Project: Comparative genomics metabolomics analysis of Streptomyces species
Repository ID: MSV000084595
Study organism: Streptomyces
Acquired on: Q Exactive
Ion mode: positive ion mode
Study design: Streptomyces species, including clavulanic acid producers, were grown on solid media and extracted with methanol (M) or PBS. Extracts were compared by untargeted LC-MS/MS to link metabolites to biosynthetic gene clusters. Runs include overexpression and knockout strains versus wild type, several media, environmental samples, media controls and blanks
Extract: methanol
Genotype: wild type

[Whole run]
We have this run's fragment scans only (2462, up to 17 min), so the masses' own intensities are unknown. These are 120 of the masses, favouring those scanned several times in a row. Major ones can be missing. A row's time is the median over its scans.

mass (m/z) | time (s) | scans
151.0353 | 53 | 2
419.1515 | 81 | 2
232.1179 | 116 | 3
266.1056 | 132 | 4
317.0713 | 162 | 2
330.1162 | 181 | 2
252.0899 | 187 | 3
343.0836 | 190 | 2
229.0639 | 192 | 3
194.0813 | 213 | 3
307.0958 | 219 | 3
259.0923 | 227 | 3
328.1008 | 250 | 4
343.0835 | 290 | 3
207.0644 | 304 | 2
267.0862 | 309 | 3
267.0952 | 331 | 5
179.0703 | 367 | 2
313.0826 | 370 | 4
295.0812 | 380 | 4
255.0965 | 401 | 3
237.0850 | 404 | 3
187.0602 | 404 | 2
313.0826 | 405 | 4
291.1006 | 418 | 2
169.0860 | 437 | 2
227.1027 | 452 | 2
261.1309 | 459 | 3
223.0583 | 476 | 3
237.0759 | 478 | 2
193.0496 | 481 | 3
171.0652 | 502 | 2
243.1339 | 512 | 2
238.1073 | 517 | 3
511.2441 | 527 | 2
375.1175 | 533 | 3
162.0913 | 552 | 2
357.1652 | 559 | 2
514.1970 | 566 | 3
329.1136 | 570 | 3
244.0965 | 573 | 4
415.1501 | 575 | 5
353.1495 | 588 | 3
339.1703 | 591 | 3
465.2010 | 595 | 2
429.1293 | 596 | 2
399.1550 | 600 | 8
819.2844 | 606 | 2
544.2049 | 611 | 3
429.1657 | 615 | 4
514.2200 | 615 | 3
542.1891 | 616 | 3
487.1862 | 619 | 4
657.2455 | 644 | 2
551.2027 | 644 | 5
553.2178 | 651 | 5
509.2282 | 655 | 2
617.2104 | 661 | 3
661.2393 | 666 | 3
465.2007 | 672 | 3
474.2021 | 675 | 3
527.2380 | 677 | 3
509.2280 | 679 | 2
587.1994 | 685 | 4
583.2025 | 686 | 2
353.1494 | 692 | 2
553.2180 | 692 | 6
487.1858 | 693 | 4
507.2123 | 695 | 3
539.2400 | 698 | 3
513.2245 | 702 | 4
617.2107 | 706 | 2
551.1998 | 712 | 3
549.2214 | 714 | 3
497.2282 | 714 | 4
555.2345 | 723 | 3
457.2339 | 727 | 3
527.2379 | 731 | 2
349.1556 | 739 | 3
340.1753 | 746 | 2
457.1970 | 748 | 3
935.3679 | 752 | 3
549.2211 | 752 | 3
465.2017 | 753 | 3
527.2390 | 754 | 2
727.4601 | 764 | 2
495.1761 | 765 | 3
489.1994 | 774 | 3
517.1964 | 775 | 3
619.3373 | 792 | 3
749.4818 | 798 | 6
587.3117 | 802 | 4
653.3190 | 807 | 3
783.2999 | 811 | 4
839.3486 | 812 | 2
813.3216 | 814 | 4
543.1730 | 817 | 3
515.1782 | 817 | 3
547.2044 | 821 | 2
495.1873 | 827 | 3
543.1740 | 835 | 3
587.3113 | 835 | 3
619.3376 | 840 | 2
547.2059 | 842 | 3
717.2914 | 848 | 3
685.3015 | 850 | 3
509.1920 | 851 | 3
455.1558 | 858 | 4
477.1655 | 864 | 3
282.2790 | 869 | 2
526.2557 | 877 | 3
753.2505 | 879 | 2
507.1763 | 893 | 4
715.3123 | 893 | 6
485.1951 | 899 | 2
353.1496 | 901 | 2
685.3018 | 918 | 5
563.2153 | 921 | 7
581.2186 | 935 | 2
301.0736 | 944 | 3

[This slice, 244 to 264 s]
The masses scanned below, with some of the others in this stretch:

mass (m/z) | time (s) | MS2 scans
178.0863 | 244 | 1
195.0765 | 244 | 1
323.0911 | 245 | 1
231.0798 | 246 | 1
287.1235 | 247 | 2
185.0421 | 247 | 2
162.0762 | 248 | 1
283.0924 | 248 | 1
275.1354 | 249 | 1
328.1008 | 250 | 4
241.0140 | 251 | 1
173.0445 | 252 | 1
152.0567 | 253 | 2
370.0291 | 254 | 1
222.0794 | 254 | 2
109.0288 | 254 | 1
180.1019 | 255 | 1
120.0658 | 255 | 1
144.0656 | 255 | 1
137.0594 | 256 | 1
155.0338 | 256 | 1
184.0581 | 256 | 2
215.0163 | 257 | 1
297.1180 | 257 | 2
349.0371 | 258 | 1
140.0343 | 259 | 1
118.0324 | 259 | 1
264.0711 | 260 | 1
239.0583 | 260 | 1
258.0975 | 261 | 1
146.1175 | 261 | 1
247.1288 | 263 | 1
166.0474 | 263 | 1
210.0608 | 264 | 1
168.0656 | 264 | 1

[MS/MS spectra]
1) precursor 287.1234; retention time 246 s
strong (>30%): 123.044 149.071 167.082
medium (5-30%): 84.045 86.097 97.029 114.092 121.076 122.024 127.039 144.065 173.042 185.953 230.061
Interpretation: Tentative composition C12H19N2O6+. This scan alone may not settle the call.
Peak assignments: m/z 167.082 C8H11N2O2+ | m/z 149.071 C8H9N2O+ | m/z 144.065 C6H10NO3+ | m/z 127.039 C6H7O3+ | m/z 123.044 C7H7O2+ | m/z 122.024 C6H4NO2+ | m/z 121.076 C7H9N2+ | m/z 114.092 C6H12NO+ | m/z 97.029 C5H5O2+ | m/z 86.097 C5H12N+ | m/z 84.045 C4H6NO+

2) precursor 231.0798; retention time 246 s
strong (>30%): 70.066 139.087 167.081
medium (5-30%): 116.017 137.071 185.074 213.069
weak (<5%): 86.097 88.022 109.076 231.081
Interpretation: Ion C9H15N2O3S+, likely [M+H]+ of C9H14N2O3S; structure open. Class: Carboxylic acids and derivatives.
Peak assignments: m/z 231.081 C9H15N2O3S+ (precursor) | m/z 213.069 C9H13N2O2S+ (loss of H2O) | m/z 185.074 C8H13N2OS+ (loss of CH2O2) | m/z 167.081 C8H11N2O2+ (loss of CH4OS) | m/z 139.087 C7H11N2O+ (loss of C2H4O2S) | m/z 137.071 C7H9N2O+ (loss of C2H6O2S) | m/z 116.017 C4H6NOS+ | m/z 70.066 C4H8N+
Chance of each structure for C9H14N2O3S [M+H]+: C[S+]([O-])CC1NC(=O)C2CCCN2C1=O (in silico) (0.19) | not listed (0.81)

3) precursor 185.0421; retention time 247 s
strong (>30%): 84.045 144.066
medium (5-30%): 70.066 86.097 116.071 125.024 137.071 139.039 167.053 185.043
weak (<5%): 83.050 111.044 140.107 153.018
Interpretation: Formula: undetermined. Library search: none.

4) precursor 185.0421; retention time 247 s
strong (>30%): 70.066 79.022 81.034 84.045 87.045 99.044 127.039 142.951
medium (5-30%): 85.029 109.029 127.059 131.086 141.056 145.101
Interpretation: By mass alone: 99.044 C5H7O2+, 87.045 C4H7O2+, 85.029 C4H5O2+. Formula: undetermined. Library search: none.

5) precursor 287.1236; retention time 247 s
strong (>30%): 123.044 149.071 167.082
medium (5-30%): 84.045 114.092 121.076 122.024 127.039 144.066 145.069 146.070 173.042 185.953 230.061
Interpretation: Ion C12H19N2O6+, likely [M+H]+ of C12H18N2O6; structure open. This scan alone may not settle the call.
Peak assignments: m/z 167.082 C8H11N2O2+ | m/z 149.071 C8H9N2O+ | m/z 144.066 C6H10NO3+ | m/z 127.039 C6H7O3+ | m/z 123.044 C7H7O2+ | m/z 122.024 C6H4NO2+ | m/z 121.076 C7H9N2+ | m/z 114.092 C6H12NO+ | m/z 84.045 C4H6NO+

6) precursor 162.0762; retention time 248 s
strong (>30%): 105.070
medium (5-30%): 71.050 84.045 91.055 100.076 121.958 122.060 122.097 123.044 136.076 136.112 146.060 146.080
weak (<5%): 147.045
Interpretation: Composition C6H12NO4+; not identified further. Another ion of the same compound would help confirm this. Some main peaks are unassigned, so the spectrum may be mixed.

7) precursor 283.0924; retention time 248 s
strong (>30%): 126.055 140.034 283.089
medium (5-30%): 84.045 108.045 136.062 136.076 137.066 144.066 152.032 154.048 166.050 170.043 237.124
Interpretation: Tentative composition C12H15N2O6+.
Peak assignments: m/z 166.050 C8H8NO3+ | m/z 144.066 C6H10NO3+ | m/z 140.034 C6H6NO3+ | m/z 136.076 C8H10NO+ | m/z 136.062 C7H8N2O+• | m/z 126.055 C6H8NO2+ | m/z 108.045 C6H6NO+ | m/z 84.045 C4H6NO+
Chance of each structure for C12H14N2O6 [M+H]+: 2-[(2-oxo-1H-pyridine-3-carbonyl)amino]hexanedioic acid, O=C(O)CCCC(NC(=O)c1ccc[nH]c1=O)C(=O)O (0.43) | not listed (0.57)

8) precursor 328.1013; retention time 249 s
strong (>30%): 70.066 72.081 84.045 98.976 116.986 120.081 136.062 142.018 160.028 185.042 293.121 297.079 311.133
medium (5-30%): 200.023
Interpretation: By mass alone: 136.062 C5H6N5+, 120.081 C8H10N+, 84.045 C4H6NO+. Formula: undetermined. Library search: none.

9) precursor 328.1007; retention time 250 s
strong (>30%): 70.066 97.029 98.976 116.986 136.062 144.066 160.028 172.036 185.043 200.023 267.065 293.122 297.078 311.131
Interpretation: By mass alone: 144.066 C6H10NO3+, 136.062 C5H6N5+, 97.029 C5H5O2+. Formula: undetermined. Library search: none.

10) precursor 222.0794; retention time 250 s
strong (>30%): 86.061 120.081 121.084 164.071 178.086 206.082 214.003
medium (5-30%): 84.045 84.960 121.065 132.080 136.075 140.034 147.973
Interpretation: Tentative composition C8H16NO4S+. This scan alone may not settle the call.

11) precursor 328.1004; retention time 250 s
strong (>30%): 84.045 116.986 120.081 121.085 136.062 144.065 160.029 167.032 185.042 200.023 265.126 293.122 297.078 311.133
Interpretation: Tentative composition C12H19NNaO8+. Another ion of the same compound would help confirm this.

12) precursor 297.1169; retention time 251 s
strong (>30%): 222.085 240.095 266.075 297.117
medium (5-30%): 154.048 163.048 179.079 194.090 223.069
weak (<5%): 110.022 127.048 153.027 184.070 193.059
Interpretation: Tentative composition C10H18N4NaO5+.
Peak assignments: m/z 297.117 C10H18N4NaO5+ (precursor) | m/z 266.075 C9H13N3NaO5+ (loss of CH5N) | m/z 240.095 C8H15N3NaO4+ (loss of C2H3NO) | m/z 223.069 C8H12N2NaO4+ (loss of C2H6N2O) | m/z 222.085 C8H13N3NaO3+ (loss of C2H5NO2) | m/z 194.090 C7H13N3NaO2+ | m/z 193.059 C7H10N2NaO3+ | m/z 184.070 C5H11N3NaO3+ | m/z 179.079 C7H12N2NaO2+ | m/z 163.048 C6H8N2NaO2+ | m/z 154.048 C5H9NNaO3+ | m/z 153.027 C4H6N2NaO3+ | m/z 110.022 C3H5NNaO2+
Chance of each structure for C10H18N4O5 [M+Na]+: CNC(=O)NCC(NC(=O)CCNC(C)=O)C(=O)O (in silico) (0.13) | not listed (0.87)

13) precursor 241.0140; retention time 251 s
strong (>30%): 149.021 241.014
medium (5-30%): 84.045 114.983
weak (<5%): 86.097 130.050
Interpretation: By mass alone: 84.045 C4H6NO+. Tentative formulas, best first: C8H10NaO5S+, score 0.13. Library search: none.

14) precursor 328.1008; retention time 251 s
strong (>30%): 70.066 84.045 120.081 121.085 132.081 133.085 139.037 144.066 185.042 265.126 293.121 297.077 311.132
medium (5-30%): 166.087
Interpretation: By mass alone: 144.066 C6H10NO3+, 132.081 C9H10N+, 120.081 C8H10N+. Formula: undetermined. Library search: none.

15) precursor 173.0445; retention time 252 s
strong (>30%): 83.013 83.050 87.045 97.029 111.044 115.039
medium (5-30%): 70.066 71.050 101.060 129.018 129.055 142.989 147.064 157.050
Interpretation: C7H9O5+ fits the precursor's mass; [M+H]+ of C7H8O5. Structure not assigned.
Peak assignments: m/z 129.055 C6H9O3+ (loss of CO2) | m/z 129.018 C5H5O4+ (loss of C2H4O) | m/z 115.039 C5H7O3+ (loss of C2H2O2) | m/z 111.044 C6H7O2+ (loss of CH2O3) | m/z 101.060 C5H9O2+ (loss of C2O3) | m/z 97.029 C5H5O2+ (loss of C2H4O3) | m/z 87.045 C4H7O2+ (loss of C3H2O3) | m/z 83.050 C5H7O+ (loss of C2H2O4) | m/z 83.013 C4H3O2+ (loss of C3H6O3) | m/z 71.050 C4H7O+

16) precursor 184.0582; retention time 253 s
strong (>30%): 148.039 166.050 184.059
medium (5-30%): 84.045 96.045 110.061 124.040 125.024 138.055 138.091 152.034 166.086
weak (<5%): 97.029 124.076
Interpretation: Composition C6H11NNaO4+; not identified further. Another ion of the same compound would help confirm this.

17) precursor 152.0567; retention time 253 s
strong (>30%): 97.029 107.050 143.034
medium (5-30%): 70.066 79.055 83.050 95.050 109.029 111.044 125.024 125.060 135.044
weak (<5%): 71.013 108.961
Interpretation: Tentative composition C5H6N5O+. This scan alone may not settle the call. Some main peaks are unassigned, so the spectrum may be mixed.

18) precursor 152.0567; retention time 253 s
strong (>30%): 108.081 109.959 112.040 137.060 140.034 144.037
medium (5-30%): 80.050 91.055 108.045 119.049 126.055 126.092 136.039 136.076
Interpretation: Tentative composition C5H6N5O+. This scan alone may not settle the call. Some main peaks are unassigned, so the spectrum may be mixed.

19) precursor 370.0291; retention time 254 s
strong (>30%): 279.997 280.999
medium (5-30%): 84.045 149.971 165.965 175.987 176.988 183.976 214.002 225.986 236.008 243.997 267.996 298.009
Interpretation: By mass alone: 84.045 C4H6NO+. Formula: undetermined. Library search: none.

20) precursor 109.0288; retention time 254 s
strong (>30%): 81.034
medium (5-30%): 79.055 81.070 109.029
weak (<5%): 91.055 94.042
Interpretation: Composition C6H5O2+; not identified further. May be an in-source fragment.
Peak assignments: m/z 109.029 C6H5O2+ (precursor) | m/z 81.034 C5H5O+ (loss of CO)

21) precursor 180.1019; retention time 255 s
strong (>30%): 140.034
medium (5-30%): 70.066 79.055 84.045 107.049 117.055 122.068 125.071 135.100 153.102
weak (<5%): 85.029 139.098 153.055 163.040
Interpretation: Ion C10H14NO2+, likely [M+H]+ of C10H13NO2; structure open. Some main peaks are unassigned, so the spectrum may be mixed.

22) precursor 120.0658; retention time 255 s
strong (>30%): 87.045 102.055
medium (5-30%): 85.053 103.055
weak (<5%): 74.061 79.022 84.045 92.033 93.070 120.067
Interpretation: Composition C4H10NO3+; not identified further.

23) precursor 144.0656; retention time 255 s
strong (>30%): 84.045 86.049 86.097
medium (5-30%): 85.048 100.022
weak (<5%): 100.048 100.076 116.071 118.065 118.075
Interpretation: Composition C6H10NO3+; not identified further. Some main peaks are unassigned, so the spectrum may be mixed.

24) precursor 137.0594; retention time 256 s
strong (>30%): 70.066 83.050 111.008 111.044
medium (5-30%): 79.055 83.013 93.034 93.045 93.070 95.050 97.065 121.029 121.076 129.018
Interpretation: Losses from the precursor: C2H2O to 95.050, CO2 to 93.070. By mass alone: 111.044 C6H7O2+, 97.065 C6H9O+, 95.050 C6H7O+, 93.070 C7H9+, 93.045 C5H5N2+, 93.034 C6H5O+, 83.050 C5H7O+, 83.013 C4H3O2+. Formula: undetermined. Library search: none.

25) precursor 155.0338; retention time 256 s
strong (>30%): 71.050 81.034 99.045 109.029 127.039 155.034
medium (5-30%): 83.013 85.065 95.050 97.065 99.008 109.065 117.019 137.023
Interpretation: Likely patulin, O=C1C=C2C(=CCOC2O)O1 or a close isomer (C7H6O4, [M+H]+).
Peak assignments: m/z 155.034 C7H7O4+ (precursor) | m/z 137.023 C7H5O3+ (loss of H2O) | m/z 127.039 C6H7O3+ (loss of CO) | m/z 117.019 C4H5O4+ (loss of C3H2) | m/z 109.029 C6H5O2+ (loss of CH2O2) | m/z 99.045 C5H7O2+ (loss of C2O2) | m/z 99.008 C4H3O3+ (loss of C3H4O) | m/z 83.013 C4H3O2+ (loss of C3H4O2) | m/z 81.034 C5H5O+ (loss of C2H2O3) | m/z 71.050 C4H7O+ (loss of C3O3)
Chance of each structure for C7H6O4 [M+H]+: patulin, O=C1C=C2C(=CCOC2O)O1 (0.49) | neopatulin, O=C1C=C2COC(O)C=C2O1 (0.06) | not listed (0.45)

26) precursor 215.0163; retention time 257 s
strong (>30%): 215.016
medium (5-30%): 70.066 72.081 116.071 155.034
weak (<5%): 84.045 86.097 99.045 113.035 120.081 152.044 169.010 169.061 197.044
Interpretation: Losses from the precursor: CH2O2 to 169.010. Formula: undetermined. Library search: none.

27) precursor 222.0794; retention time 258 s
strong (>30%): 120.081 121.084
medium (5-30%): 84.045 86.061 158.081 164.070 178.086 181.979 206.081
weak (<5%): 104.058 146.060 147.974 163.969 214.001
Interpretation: Composition C8H16NO4S+; not identified further. This scan alone may not settle the call.

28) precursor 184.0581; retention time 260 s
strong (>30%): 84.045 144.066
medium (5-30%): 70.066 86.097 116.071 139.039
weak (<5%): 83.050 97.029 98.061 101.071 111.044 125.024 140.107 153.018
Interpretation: [M+Na]+ of C6H11NO4; best candidate, uncertain: methyl glutamate, COC(=O)C(N)CCC(=O)O. Class: Carboxylic acids and derivatives. Another ion of the same compound would help confirm this.
Peak assignments: m/z 144.066 C6H10NO3+ (loss of HNaO) | m/z 116.071 C5H10NO2+ (loss of CHNaO2) | m/z 84.045 C4H6NO+ | m/z 70.066 C4H8N+

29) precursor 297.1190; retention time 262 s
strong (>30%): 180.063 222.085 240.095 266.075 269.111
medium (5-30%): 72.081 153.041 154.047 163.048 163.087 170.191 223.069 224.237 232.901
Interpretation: By mass alone: 163.087 C9H11N2O+. Formula: undetermined. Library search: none.

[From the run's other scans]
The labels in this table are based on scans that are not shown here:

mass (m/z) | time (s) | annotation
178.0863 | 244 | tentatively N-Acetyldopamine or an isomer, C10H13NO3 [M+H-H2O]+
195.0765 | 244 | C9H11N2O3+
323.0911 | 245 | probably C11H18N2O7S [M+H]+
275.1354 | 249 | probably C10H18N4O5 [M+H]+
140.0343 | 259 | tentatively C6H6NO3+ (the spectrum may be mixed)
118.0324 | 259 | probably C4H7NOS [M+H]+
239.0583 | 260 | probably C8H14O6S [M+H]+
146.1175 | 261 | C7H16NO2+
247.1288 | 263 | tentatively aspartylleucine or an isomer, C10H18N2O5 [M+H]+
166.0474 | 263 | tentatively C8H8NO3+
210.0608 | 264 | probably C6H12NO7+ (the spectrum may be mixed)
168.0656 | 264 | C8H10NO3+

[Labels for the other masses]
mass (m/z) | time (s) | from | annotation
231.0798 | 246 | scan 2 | probably C9H14N2O3S [M+H]+
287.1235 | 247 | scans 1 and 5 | probably C12H18N2O6 [M+H]+
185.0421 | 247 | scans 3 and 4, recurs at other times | no label (perhaps background, or a peak's tail)
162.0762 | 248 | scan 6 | probably C6H12NO4+ (the spectrum may be mixed)
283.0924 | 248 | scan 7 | tentatively C12H15N2O6+
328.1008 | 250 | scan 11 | tentatively C12H19NNaO8+
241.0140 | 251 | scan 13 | no label
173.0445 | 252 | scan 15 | probably C7H8O5 [M+H]+
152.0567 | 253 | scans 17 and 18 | tentatively C5H6N5O+ (the spectrum may be mixed)
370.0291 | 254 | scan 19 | no label
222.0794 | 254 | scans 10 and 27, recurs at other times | tentatively C8H16NO4S+ (perhaps background, or a peak's tail)
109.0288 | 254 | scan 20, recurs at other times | C6H5O2+ (perhaps background, or a peak's tail)
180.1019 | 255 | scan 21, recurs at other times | probably C10H13NO2 [M+H]+ (the spectrum may be mixed) (perhaps background, or a peak's tail)
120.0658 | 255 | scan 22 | probably C4H10NO3+
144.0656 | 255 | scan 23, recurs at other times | probably C6H10NO3+ (the spectrum may be mixed) (perhaps background, or a peak's tail)
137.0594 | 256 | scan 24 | no label
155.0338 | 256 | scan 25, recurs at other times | likely patulin or an isomer, C7H6O4 [M+H]+ (perhaps background, or a peak's tail)
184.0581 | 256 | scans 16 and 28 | tentatively methyl glutamate, C6H11NO4 [M+Na]+
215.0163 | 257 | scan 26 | no label
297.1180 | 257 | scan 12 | tentatively C10H18N4NaO5+
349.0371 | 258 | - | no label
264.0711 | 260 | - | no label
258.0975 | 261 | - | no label